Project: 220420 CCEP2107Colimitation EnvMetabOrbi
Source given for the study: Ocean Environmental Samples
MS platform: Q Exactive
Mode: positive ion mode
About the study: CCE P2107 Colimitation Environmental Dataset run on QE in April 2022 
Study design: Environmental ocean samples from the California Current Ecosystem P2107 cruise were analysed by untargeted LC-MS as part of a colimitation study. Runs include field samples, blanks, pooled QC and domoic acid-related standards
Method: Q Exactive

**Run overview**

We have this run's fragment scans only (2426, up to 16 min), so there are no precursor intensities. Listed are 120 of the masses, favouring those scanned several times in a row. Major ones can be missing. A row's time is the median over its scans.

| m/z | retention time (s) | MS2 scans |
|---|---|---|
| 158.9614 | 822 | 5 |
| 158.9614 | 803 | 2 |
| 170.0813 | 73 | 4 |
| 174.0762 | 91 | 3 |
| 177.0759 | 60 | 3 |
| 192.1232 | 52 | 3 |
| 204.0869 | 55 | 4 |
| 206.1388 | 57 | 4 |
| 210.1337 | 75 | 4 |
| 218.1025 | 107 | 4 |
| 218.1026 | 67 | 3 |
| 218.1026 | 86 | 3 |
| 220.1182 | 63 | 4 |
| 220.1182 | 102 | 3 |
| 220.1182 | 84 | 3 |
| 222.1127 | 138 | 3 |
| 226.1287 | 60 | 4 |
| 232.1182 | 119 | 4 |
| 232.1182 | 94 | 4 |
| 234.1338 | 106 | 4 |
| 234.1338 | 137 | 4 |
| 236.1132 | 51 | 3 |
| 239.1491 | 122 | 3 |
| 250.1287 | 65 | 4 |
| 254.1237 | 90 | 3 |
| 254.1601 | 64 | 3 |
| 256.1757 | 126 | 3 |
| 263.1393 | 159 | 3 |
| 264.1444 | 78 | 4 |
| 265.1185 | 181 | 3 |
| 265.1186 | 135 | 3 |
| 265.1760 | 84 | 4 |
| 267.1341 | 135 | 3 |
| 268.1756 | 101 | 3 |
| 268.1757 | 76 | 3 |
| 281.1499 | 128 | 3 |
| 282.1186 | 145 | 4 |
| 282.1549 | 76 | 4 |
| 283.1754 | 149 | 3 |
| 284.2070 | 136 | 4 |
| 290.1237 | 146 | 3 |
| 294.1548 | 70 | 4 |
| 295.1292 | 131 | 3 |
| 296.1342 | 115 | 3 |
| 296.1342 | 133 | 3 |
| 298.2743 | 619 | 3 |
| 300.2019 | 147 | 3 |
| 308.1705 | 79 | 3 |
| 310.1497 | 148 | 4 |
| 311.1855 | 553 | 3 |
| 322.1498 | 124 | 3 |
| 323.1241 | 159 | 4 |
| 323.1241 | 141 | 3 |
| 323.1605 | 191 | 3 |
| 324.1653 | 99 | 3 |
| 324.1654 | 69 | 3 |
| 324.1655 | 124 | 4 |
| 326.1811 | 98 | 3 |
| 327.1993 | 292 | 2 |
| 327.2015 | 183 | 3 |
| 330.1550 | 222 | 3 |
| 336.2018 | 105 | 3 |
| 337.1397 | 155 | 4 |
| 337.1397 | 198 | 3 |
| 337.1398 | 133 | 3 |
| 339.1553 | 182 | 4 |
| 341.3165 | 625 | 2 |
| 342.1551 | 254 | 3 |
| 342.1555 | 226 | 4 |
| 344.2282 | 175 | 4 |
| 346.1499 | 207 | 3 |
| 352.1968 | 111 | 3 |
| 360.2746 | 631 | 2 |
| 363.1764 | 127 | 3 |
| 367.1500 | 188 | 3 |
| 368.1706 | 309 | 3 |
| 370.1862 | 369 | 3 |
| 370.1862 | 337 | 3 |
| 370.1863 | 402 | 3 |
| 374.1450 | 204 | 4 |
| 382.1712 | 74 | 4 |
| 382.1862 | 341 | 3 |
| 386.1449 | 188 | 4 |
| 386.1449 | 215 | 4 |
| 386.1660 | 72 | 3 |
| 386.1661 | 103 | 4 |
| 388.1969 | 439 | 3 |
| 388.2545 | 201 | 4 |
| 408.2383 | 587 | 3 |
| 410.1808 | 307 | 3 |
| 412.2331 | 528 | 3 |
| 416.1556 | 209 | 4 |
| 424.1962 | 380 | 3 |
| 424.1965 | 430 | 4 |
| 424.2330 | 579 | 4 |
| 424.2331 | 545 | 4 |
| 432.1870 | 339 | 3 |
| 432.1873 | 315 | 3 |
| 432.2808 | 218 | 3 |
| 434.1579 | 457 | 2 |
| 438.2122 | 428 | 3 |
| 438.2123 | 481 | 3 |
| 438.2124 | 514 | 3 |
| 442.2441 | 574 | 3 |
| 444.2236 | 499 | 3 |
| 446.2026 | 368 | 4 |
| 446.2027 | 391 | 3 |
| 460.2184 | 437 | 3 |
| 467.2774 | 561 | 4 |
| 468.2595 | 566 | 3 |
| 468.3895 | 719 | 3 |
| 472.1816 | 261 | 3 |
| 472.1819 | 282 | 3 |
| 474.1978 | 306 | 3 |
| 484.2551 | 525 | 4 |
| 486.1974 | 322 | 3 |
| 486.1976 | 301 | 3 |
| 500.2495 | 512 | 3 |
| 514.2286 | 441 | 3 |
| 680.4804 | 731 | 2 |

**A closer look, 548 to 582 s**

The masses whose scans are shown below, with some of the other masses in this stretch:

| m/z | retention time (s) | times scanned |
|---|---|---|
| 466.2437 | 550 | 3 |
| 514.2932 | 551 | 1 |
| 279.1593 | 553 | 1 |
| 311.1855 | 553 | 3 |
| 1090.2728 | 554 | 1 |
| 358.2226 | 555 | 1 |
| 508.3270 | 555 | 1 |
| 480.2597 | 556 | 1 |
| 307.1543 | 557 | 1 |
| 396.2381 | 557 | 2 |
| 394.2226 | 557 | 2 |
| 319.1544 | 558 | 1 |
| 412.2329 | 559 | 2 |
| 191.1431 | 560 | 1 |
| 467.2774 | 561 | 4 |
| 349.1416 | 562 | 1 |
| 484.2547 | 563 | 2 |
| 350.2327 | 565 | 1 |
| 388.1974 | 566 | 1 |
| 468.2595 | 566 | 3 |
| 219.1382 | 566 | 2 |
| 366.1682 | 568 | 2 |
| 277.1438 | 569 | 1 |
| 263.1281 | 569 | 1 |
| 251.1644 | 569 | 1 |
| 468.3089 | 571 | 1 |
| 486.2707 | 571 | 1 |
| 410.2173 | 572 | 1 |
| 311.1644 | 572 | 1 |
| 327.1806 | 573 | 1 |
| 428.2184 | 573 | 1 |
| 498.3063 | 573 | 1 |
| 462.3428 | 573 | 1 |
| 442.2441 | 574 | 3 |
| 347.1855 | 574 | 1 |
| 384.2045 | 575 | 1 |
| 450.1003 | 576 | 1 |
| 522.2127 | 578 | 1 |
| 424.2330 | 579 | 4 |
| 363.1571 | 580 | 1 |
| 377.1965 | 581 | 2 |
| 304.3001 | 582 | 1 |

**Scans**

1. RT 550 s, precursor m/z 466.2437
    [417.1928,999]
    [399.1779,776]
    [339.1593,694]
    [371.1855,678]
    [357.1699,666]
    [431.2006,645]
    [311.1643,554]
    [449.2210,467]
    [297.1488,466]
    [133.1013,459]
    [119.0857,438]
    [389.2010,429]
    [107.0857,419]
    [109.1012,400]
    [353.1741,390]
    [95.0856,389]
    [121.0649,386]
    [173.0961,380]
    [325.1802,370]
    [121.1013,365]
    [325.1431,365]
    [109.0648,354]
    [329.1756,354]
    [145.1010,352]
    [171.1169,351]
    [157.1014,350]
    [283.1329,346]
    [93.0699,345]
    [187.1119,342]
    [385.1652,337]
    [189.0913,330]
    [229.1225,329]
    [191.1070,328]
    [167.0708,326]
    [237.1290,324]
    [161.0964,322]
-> Likely formula C24H32O8 ([M+NH4]+, ion C24H36NO8+).
Peaks: 93.0699: C7H9+; 95.0856: C7H11+; 107.0857: C8H11+; 109.0648: C7H9O+; 109.1012: C8H13+; 119.0857: C9H11+; 121.0649: C8H9O+; 121.1013: C9H13+; 133.1013: C10H13+; 145.1010: C11H13+; 157.1014: C12H13+; 161.0964: C11H13O+; 167.0708: C9H11O3+; 171.1169: C13H15+; 173.0961: C12H13O+; 187.1119: C13H15O+; 189.0913: C12H13O2+; 191.1070: C12H15O2+; 229.1225: C15H17O2+; 325.1802: C21H25O3+; 329.1756: C20H25O4+; 339.1593: C21H23O4+; 353.1741: C22H25O4+; 357.1699: C21H25O5+; 371.1855: C22H27O5+; 385.1652: C22H25O6+

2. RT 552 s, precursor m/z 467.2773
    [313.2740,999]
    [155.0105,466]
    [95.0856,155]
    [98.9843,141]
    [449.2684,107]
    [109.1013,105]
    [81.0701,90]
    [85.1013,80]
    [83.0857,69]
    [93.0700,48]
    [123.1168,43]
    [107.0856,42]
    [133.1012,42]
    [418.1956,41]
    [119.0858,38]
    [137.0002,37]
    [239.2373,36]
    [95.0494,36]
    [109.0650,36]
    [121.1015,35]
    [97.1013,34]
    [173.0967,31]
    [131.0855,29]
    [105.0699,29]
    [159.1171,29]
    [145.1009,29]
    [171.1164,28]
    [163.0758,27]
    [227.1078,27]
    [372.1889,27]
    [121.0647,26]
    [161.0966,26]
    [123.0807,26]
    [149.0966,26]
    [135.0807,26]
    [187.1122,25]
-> Best ion formula, uncertain: C22H44O8P+.
Peaks: 81.0701: C6H9+; 83.0857: C6H11+; 85.1013: C6H13+; 93.0700: C7H9+; 95.0856: C7H11+; 98.9843: H4O4P+; 107.0856: C8H11+; 109.1013: C8H13+; 123.1168: C9H15+; 133.1012: C10H13+; 155.0105: C3H8O5P+; 313.2740: C19H37O3+

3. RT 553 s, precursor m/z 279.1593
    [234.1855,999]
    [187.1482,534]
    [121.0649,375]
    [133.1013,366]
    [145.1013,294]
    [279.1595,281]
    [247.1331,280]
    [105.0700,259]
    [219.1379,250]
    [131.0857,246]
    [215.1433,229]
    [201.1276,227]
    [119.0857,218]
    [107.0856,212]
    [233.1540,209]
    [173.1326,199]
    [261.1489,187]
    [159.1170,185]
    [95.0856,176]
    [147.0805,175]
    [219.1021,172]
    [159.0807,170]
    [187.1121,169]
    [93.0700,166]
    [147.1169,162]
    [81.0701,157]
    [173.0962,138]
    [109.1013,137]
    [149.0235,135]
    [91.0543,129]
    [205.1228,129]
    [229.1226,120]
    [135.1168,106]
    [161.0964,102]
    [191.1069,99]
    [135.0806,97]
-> Likely formula C16H22O4 ([M+H]+, ion C16H23O4+).
Peaks: 81.0701: C6H9+; 91.0543: C7H7+; 93.0700: C7H9+; 95.0856: C7H11+; 105.0700: C8H9+; 107.0856: C8H11+; 109.1013: C8H13+; 119.0857: C9H11+; 121.0649: C8H9O+; 131.0857: C10H11+; 133.1013: C10H13+; 135.0806: C9H11O+; 135.1168: C10H15+; 145.1013: C11H13+; 147.0805: C10H11O+; 147.1169: C11H15+; 149.0235: C8H5O3+; 159.0807: C11H11O+; 159.1170: C12H15+; 161.0964: C11H13O+; 173.0962: C12H13O+; 173.1326: C13H17+; 187.1121: C13H15O+ (C3H8O3 lost); 187.1482: C14H19+ (C2H4O4 lost); 191.1069: C12H15O2+ (C4H8O2 lost); 201.1276: C14H17O+ (C2H6O3 lost); 205.1228: C13H17O2+ (C3H6O2 lost); 215.1433: C15H19O+ (CH2O2 + H2O lost); 219.1021: C13H15O3+ (C3H8O lost); 219.1379: C14H19O2+ (C2H4O2 lost); 229.1226: C15H17O2+; 233.1540: C15H21O2+ (CH2O2 lost); 247.1331: C15H19O3+ (CH4O lost); 261.1489: C16H21O3+ (H2O lost); 279.1595: C16H23O4+ precursor

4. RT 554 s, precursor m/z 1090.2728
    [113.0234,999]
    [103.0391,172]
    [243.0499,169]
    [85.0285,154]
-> Small ions: 113.0234 C5H5O3+, 103.0391 C4H7O3+, 85.0285 C4H5O2+. Formula: undetermined. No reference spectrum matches.

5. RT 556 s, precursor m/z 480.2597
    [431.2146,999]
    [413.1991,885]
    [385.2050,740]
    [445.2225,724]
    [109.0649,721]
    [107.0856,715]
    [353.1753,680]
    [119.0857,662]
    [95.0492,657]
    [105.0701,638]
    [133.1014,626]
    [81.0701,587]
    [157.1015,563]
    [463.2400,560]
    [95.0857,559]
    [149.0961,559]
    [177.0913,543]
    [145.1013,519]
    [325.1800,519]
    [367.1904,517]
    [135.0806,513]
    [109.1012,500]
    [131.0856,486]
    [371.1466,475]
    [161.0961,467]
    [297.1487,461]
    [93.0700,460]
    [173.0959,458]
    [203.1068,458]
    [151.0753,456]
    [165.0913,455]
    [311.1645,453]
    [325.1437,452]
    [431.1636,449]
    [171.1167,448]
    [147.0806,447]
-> Likely formula C25H34O8 ([M+NH4]+, ion C25H38NO8+).
Peaks: 81.0701: C6H9+; 93.0700: C7H9+; 95.0492: C6H7O+; 95.0857: C7H11+; 105.0701: C8H9+; 107.0856: C8H11+; 109.0649: C7H9O+; 109.1012: C8H13+; 119.0857: C9H11+; 131.0856: C10H11+; 133.1014: C10H13+; 135.0806: C9H11O+; 145.1013: C11H13+; 147.0806: C10H11O+; 149.0961: C10H13O+; 151.0753: C9H11O2+; 157.1015: C12H13+; 161.0961: C11H13O+; 165.0913: C10H13O2+; 171.1167: C13H15+; 173.0959: C12H13O+; 177.0913: C11H13O2+; 203.1068: C13H15O2+; 353.1753: C22H25O4+; 367.1904: C23H27O4+; 445.2225: C25H33O7+ (H2O + NH3 lost)

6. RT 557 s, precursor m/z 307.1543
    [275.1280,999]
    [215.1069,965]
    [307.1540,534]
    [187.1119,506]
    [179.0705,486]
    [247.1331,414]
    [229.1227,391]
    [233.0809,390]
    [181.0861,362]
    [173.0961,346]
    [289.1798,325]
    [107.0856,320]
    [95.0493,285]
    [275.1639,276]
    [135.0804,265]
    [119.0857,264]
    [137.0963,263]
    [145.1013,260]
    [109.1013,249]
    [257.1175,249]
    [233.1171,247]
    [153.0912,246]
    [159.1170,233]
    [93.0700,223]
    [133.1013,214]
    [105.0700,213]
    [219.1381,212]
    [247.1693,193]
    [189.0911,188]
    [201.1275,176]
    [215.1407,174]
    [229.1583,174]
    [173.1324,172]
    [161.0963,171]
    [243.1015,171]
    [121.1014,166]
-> Likely formula C17H22O5 ([M+H]+, ion C17H23O5+).
Peaks: 93.0700: C7H9+; 95.0493: C6H7O+; 105.0700: C8H9+; 107.0856: C8H11+; 109.1013: C8H13+; 119.0857: C9H11+; 121.1014: C9H13+; 133.1013: C10H13+; 135.0804: C9H11O+; 137.0963: C9H13O+; 145.1013: C11H13+; 153.0912: C9H13O2+; 159.1170: C12H15+; 161.0963: C11H13O+; 173.0961: C12H13O+; 173.1324: C13H17+; 179.0705: C10H11O3+; 181.0861: C10H13O3+; 187.1119: C13H15O+; 189.0911: C12H13O2+; 201.1275: C14H17O+; 215.1069: C14H15O2+ (C3H8O3 lost); 219.1381: C14H19O2+ (C3H4O3 lost); 229.1227: C15H17O2+ (C2H6O3 lost); 229.1583: C16H21O+ (CH2O4 lost); 233.0809: C13H13O4+ (C4H10O lost); 233.1171: C14H17O3+ (C3H6O2 lost); 243.1015: C15H15O3+; 247.1331: C15H19O3+ (C2H4O2 lost); 257.1175: C16H17O3+; 275.1280: C16H19O4+ (CH4O lost); 307.1540: C17H23O5+ precursor

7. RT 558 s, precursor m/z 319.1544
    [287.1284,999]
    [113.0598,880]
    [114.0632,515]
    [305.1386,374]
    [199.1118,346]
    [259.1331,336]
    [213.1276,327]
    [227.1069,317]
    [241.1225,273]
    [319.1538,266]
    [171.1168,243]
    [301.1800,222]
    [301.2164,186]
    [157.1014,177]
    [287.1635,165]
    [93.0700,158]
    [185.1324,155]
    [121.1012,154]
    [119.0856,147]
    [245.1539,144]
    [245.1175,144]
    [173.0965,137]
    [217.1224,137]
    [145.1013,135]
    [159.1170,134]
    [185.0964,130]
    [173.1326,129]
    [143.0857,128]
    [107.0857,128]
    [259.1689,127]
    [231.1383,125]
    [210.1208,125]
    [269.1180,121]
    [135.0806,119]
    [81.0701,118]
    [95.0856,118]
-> Best ion formula, uncertain: C18H23O5+.
Peaks: 81.0701: C6H9+; 93.0700: C7H9+; 95.0856: C7H11+; 107.0857: C8H11+; 113.0598: C6H9O2+; 119.0856: C9H11+; 121.1012: C9H13+; 135.0806: C9H11O+; 143.0857: C11H11+; 145.1013: C11H13+; 157.1014: C12H13+; 159.1170: C12H15+; 171.1168: C13H15+; 173.0965: C12H13O+; 173.1326: C13H17+; 185.0964: C13H13O+; 185.1324: C14H17+; 199.1118: C14H15O+; 213.1276: C15H17O+; 217.1224: C14H17O2+; 227.1069: C15H15O2+ (C3H8O3 lost); 231.1383: C15H19O2+ (C3H4O3 lost); 241.1225: C16H17O2+ (C2H6O3 lost); 245.1175: C15H17O3+ (C3H6O2 lost); 245.1539: C16H21O2+ (C2H2O3 lost); 259.1331: C16H19O3+ (C2H4O2 lost); 269.1180: C17H17O3+; 287.1284: C17H19O4+ (CH4O lost); 305.1386: C17H21O5+ (CH2 lost); 319.1538: C18H23O5+ precursor

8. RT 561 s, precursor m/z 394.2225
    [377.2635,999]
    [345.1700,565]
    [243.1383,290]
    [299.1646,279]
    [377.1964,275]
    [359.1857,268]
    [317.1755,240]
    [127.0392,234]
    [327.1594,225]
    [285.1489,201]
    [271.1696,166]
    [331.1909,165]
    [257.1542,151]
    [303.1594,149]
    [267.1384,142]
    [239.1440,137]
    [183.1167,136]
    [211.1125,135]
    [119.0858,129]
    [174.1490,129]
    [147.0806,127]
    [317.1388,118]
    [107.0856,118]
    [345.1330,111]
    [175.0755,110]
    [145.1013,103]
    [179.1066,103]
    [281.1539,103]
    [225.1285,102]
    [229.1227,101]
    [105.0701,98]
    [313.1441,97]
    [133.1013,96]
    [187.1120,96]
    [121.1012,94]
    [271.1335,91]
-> Likely formula C21H28O6 ([M+NH4]+, ion C21H32NO6+).
Peaks: 105.0701: C8H9+; 107.0856: C8H11+; 119.0858: C9H11+; 121.1012: C9H13+; 127.0392: C6H7O3+; 133.1013: C10H13+; 145.1013: C11H13+; 147.0806: C10H11O+; 174.1490: C9H20NO2+; 175.0755: C11H11O2+; 179.1066: C11H15O2+; 183.1167: C14H15+; 187.1120: C13H15O+; 211.1125: C15H15O+; 229.1227: C15H17O2+; 243.1383: C16H19O2+; 257.1542: C17H21O2+; 267.1384: C18H19O2+; 271.1696: C18H23O2+; 281.1539: C19H21O2+; 285.1489: C18H21O3+; 299.1646: C19H23O3+; 303.1594: C18H23O4+ (C3H9NO2 lost); 313.1441: C19H21O4+; 317.1388: C18H21O5+; 317.1755: C19H25O4+ (C2H7NO2 lost); 327.1594: C20H23O4+; 331.1909: C20H27O4+ (CH5NO2 lost); 345.1700: C20H25O5+; 359.1857: C21H27O5+ (H2O + NH3 lost); 377.1964: C21H29O6+ (NH3 lost)

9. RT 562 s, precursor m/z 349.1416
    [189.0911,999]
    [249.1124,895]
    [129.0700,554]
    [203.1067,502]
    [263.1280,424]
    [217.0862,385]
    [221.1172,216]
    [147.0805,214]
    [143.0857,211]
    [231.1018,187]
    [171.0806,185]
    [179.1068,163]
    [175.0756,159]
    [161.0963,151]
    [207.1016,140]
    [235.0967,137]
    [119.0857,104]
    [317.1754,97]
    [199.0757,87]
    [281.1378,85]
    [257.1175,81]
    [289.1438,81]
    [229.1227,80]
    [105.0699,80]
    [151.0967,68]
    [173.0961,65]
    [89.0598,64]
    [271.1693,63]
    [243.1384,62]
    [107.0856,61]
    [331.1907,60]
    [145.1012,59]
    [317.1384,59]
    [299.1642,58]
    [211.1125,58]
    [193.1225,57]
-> Likely formula C17H26O5 ([M+K]+, ion C17H26KO5+). Another ion of the same compound would help confirm this.
Peaks: 105.0699: C8H9+; 107.0856: C8H11+; 119.0857: C9H11+; 129.0700: C10H9+; 143.0857: C11H11+; 145.1012: C11H13+; 147.0805: C10H11O+; 151.0967: C6H15O4+; 161.0963: C11H13O+; 171.0806: C12H11O+; 173.0961: C12H13O+; 175.0756: C11H11O2+; 179.1068: C11H15O2+; 189.0911: C12H13O2+; 193.1225: C12H17O2+; 203.1067: C13H15O2+; 207.1016: C12H15O3+; 211.1125: C15H15O+; 221.1172: C13H17O3+; 229.1227: C15H17O2+; 231.1018: C14H15O3+; 235.0967: C13H15O4+; 243.1384: C16H19O2+; 249.1124: C14H17O4+; 263.1280: C15H19O4+; 281.1378: C15H21O5+ (C2H5K lost)

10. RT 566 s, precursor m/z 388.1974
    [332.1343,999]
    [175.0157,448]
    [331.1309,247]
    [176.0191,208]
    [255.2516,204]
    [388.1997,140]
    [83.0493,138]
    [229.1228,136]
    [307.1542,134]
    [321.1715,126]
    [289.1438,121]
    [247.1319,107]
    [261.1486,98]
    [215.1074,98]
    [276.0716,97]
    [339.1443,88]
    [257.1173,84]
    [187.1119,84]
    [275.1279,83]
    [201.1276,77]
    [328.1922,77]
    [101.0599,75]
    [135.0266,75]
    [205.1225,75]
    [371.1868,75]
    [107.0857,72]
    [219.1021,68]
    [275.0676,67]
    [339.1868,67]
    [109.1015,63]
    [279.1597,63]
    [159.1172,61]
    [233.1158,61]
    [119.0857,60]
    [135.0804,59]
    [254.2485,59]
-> Neutral losses: C4H8 to 332.1343. Small ions: 159.1172 C12H15+, 135.0804 C9H11O+, 119.0857 C9H11+, 109.1015 C8H13+, 107.0857 C8H11+, 101.0599 C5H9O2+, 83.0493 C5H7O+. Formula: undetermined. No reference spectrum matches.

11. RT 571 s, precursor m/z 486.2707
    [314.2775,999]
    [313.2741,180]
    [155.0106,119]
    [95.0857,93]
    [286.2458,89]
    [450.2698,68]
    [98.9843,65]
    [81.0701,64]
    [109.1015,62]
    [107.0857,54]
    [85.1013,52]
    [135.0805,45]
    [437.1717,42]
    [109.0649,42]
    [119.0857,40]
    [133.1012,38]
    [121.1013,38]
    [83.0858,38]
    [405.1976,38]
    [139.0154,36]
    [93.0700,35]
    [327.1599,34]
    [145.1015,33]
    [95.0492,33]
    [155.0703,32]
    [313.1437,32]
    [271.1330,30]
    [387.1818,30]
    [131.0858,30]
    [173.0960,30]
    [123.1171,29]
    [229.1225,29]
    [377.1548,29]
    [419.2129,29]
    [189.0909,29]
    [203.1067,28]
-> Small ions: 109.1015 C8H13+, 107.0857 C8H11+, 95.0857 C7H11+, 85.1013 C6H13+, 81.0701 C6H9+. Formula: undetermined. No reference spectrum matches.

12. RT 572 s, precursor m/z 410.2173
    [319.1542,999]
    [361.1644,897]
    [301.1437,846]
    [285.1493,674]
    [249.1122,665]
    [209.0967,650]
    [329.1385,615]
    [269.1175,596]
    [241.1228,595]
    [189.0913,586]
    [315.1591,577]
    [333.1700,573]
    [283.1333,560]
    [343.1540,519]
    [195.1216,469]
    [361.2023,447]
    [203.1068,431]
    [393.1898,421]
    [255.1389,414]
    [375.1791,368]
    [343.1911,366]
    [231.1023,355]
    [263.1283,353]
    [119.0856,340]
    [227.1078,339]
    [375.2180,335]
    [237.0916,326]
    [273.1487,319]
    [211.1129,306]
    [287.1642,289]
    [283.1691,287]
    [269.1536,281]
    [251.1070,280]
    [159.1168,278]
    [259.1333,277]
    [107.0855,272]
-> Best ion formula, uncertain: C21H32NO7+.
Peaks: 107.0855: C8H11+; 119.0856: C9H11+; 159.1168: C12H15+; 189.0913: C12H13O2+; 203.1068: C13H15O2+; 209.0967: C15H13O+; 211.1129: C15H15O+; 231.1023: C14H15O3+; 249.1122: C14H17O4+; 259.1333: C16H19O3+; 263.1283: C15H19O4+; 269.1536: C18H21O2+; 273.1487: C17H21O3+; 283.1333: C18H19O3+; 283.1691: C19H23O2+; 285.1493: C18H21O3+; 287.1642: C18H23O3+; 301.1437: C18H21O4+; 315.1591: C19H23O4+; 319.1542: C18H23O5+ (C3H9NO2 lost); 329.1385: C19H21O5+; 333.1700: C19H25O5+ (C2H7NO2 lost); 343.1540: C20H23O5+; 361.1644: C20H25O6+

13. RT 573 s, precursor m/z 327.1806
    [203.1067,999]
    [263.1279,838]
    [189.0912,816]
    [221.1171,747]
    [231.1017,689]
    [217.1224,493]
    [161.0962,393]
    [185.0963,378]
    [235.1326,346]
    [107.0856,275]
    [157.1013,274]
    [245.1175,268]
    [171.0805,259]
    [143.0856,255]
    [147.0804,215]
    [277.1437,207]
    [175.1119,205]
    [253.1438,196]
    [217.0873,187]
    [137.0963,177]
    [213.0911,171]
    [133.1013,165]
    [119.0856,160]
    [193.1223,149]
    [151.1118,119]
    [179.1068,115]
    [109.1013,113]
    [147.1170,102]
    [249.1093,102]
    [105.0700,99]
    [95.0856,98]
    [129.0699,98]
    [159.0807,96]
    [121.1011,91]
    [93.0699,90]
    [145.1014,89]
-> Likely formula C17H26O6 ([M+H]+, ion C17H27O6+).
Peaks: 93.0699: C7H9+; 95.0856: C7H11+; 105.0700: C8H9+; 107.0856: C8H11+; 109.1013: C8H13+; 119.0856: C9H11+; 121.1011: C9H13+; 129.0699: C10H9+; 133.1013: C10H13+; 137.0963: C9H13O+; 143.0856: C11H11+; 145.1014: C11H13+; 147.0804: C10H11O+; 147.1170: C11H15+; 151.1118: C10H15O+; 157.1013: C12H13+; 159.0807: C11H11O+; 161.0962: C11H13O+; 171.0805: C12H11O+; 175.1119: C12H15O+; 179.1068: C11H15O2+; 193.1223: C12H17O2+; 213.0911: C14H13O2+; 217.1224: C14H17O2+; 221.1171: C13H17O3+; 231.1017: C14H15O3+; 235.1326: C14H19O3+ (C3H8O3 lost); 245.1175: C15H17O3+; 253.1438: C14H21O4+ (C3H6O2 lost); 263.1279: C15H19O4+; 277.1437: C16H21O4+

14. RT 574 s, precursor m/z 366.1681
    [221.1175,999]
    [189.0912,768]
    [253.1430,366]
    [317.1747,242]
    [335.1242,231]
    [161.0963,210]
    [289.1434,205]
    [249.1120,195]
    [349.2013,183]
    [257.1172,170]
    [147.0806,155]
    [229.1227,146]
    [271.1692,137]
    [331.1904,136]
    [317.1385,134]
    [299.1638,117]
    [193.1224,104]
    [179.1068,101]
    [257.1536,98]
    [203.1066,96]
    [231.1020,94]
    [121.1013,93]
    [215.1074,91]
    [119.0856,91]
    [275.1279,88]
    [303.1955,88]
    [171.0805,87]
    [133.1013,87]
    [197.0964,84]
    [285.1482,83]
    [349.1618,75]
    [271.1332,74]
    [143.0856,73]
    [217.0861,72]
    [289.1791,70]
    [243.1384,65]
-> Likely calcium adduct ion: CaC16H31O5Na+.

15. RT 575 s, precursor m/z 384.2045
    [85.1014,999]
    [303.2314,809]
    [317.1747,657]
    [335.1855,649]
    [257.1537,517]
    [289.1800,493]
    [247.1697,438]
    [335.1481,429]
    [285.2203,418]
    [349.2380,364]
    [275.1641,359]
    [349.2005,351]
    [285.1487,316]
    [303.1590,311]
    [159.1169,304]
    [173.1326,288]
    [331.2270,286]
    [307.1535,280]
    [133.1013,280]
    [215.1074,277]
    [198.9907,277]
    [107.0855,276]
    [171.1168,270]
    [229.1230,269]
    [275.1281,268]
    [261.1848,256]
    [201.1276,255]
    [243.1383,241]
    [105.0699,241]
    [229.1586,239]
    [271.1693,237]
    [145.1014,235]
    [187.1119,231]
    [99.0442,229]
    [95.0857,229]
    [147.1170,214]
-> Best ion formula, uncertain: C16H34NO7S+. This scan alone may not settle the call. Some main peaks are unassigned, so the spectrum may be mixed.

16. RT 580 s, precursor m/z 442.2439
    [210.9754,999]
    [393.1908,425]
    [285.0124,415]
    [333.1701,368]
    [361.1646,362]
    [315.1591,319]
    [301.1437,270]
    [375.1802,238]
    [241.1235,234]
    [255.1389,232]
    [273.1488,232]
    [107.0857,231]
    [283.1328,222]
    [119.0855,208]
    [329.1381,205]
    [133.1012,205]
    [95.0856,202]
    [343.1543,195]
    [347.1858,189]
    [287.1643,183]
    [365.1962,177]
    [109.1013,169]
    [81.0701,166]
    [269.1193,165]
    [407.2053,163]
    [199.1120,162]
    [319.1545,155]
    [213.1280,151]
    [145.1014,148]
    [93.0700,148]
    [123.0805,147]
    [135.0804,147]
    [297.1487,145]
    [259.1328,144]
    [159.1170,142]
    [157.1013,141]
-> Likely formula C22H32O8 ([M+NH4]+, ion C22H36NO8+).
Peaks: 81.0701: C6H9+; 93.0700: C7H9+; 95.0856: C7H11+; 107.0857: C8H11+; 109.1013: C8H13+; 119.0855: C9H11+; 123.0805: C8H11O+; 133.1012: C10H13+; 135.0804: C9H11O+; 145.1014: C11H13+; 157.1013: C12H13+; 159.1170: C12H15+; 199.1120: C14H15O+; 213.1280: C15H17O+; 241.1235: C16H17O2+; 297.1487: C19H21O3+; 315.1591: C19H23O4+; 329.1381: C19H21O5+; 333.1701: C19H25O5+; 343.1543: C20H23O5+; 347.1858: C20H27O5+; 361.1646: C20H25O6+; 365.1962: C20H29O6+ (C2H7NO2 lost); 375.1802: C21H27O6+; 393.1908: C21H29O7+

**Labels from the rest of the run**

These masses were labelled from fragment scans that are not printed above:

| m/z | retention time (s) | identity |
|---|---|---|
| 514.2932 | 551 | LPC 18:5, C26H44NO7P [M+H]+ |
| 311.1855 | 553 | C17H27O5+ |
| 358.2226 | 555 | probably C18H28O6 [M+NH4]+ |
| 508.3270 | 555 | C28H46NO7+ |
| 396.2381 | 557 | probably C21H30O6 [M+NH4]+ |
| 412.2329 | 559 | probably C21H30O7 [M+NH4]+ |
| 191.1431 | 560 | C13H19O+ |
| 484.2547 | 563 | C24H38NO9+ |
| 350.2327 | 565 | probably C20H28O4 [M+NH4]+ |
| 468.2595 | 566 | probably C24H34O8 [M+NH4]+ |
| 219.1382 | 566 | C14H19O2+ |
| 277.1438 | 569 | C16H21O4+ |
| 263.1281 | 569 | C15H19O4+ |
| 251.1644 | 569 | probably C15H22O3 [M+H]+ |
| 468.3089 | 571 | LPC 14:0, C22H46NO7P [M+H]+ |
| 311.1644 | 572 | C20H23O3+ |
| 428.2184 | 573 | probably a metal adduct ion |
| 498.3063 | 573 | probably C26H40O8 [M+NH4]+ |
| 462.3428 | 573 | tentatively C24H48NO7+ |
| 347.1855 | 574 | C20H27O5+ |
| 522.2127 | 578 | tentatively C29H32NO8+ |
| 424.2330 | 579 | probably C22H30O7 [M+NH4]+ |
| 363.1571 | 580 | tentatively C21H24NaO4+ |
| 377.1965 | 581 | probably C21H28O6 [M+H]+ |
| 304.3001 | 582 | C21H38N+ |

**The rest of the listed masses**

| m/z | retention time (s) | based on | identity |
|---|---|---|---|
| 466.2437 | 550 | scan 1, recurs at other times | probably C24H32O8 [M+NH4]+ (perhaps background, or a peak's tail) |
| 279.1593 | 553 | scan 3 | probably C16H22O4 [M+H]+ |
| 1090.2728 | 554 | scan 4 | unknown |
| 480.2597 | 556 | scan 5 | probably C25H34O8 [M+NH4]+ |
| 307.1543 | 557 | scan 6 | probably C17H22O5 [M+H]+ |
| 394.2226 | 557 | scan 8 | probably C21H28O6 [M+NH4]+ |
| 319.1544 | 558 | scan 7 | tentatively C18H23O5+ |
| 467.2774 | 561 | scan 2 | tentatively C22H44O8P+ |
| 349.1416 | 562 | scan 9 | probably C17H26O5 [M+K]+ |
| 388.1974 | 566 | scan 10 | unknown |
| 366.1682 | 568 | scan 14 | probably a calcium adduct ion |
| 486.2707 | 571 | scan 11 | unknown |
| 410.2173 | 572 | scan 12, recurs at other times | tentatively C21H32NO7+ (perhaps background, or a peak's tail) |
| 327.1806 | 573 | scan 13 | probably C17H26O6 [M+H]+ |
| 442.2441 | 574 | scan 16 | probably C22H32O8 [M+NH4]+ |
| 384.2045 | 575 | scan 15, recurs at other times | tentatively C16H34NO7S+ (the spectrum may be mixed) (perhaps background, or a peak's tail) |
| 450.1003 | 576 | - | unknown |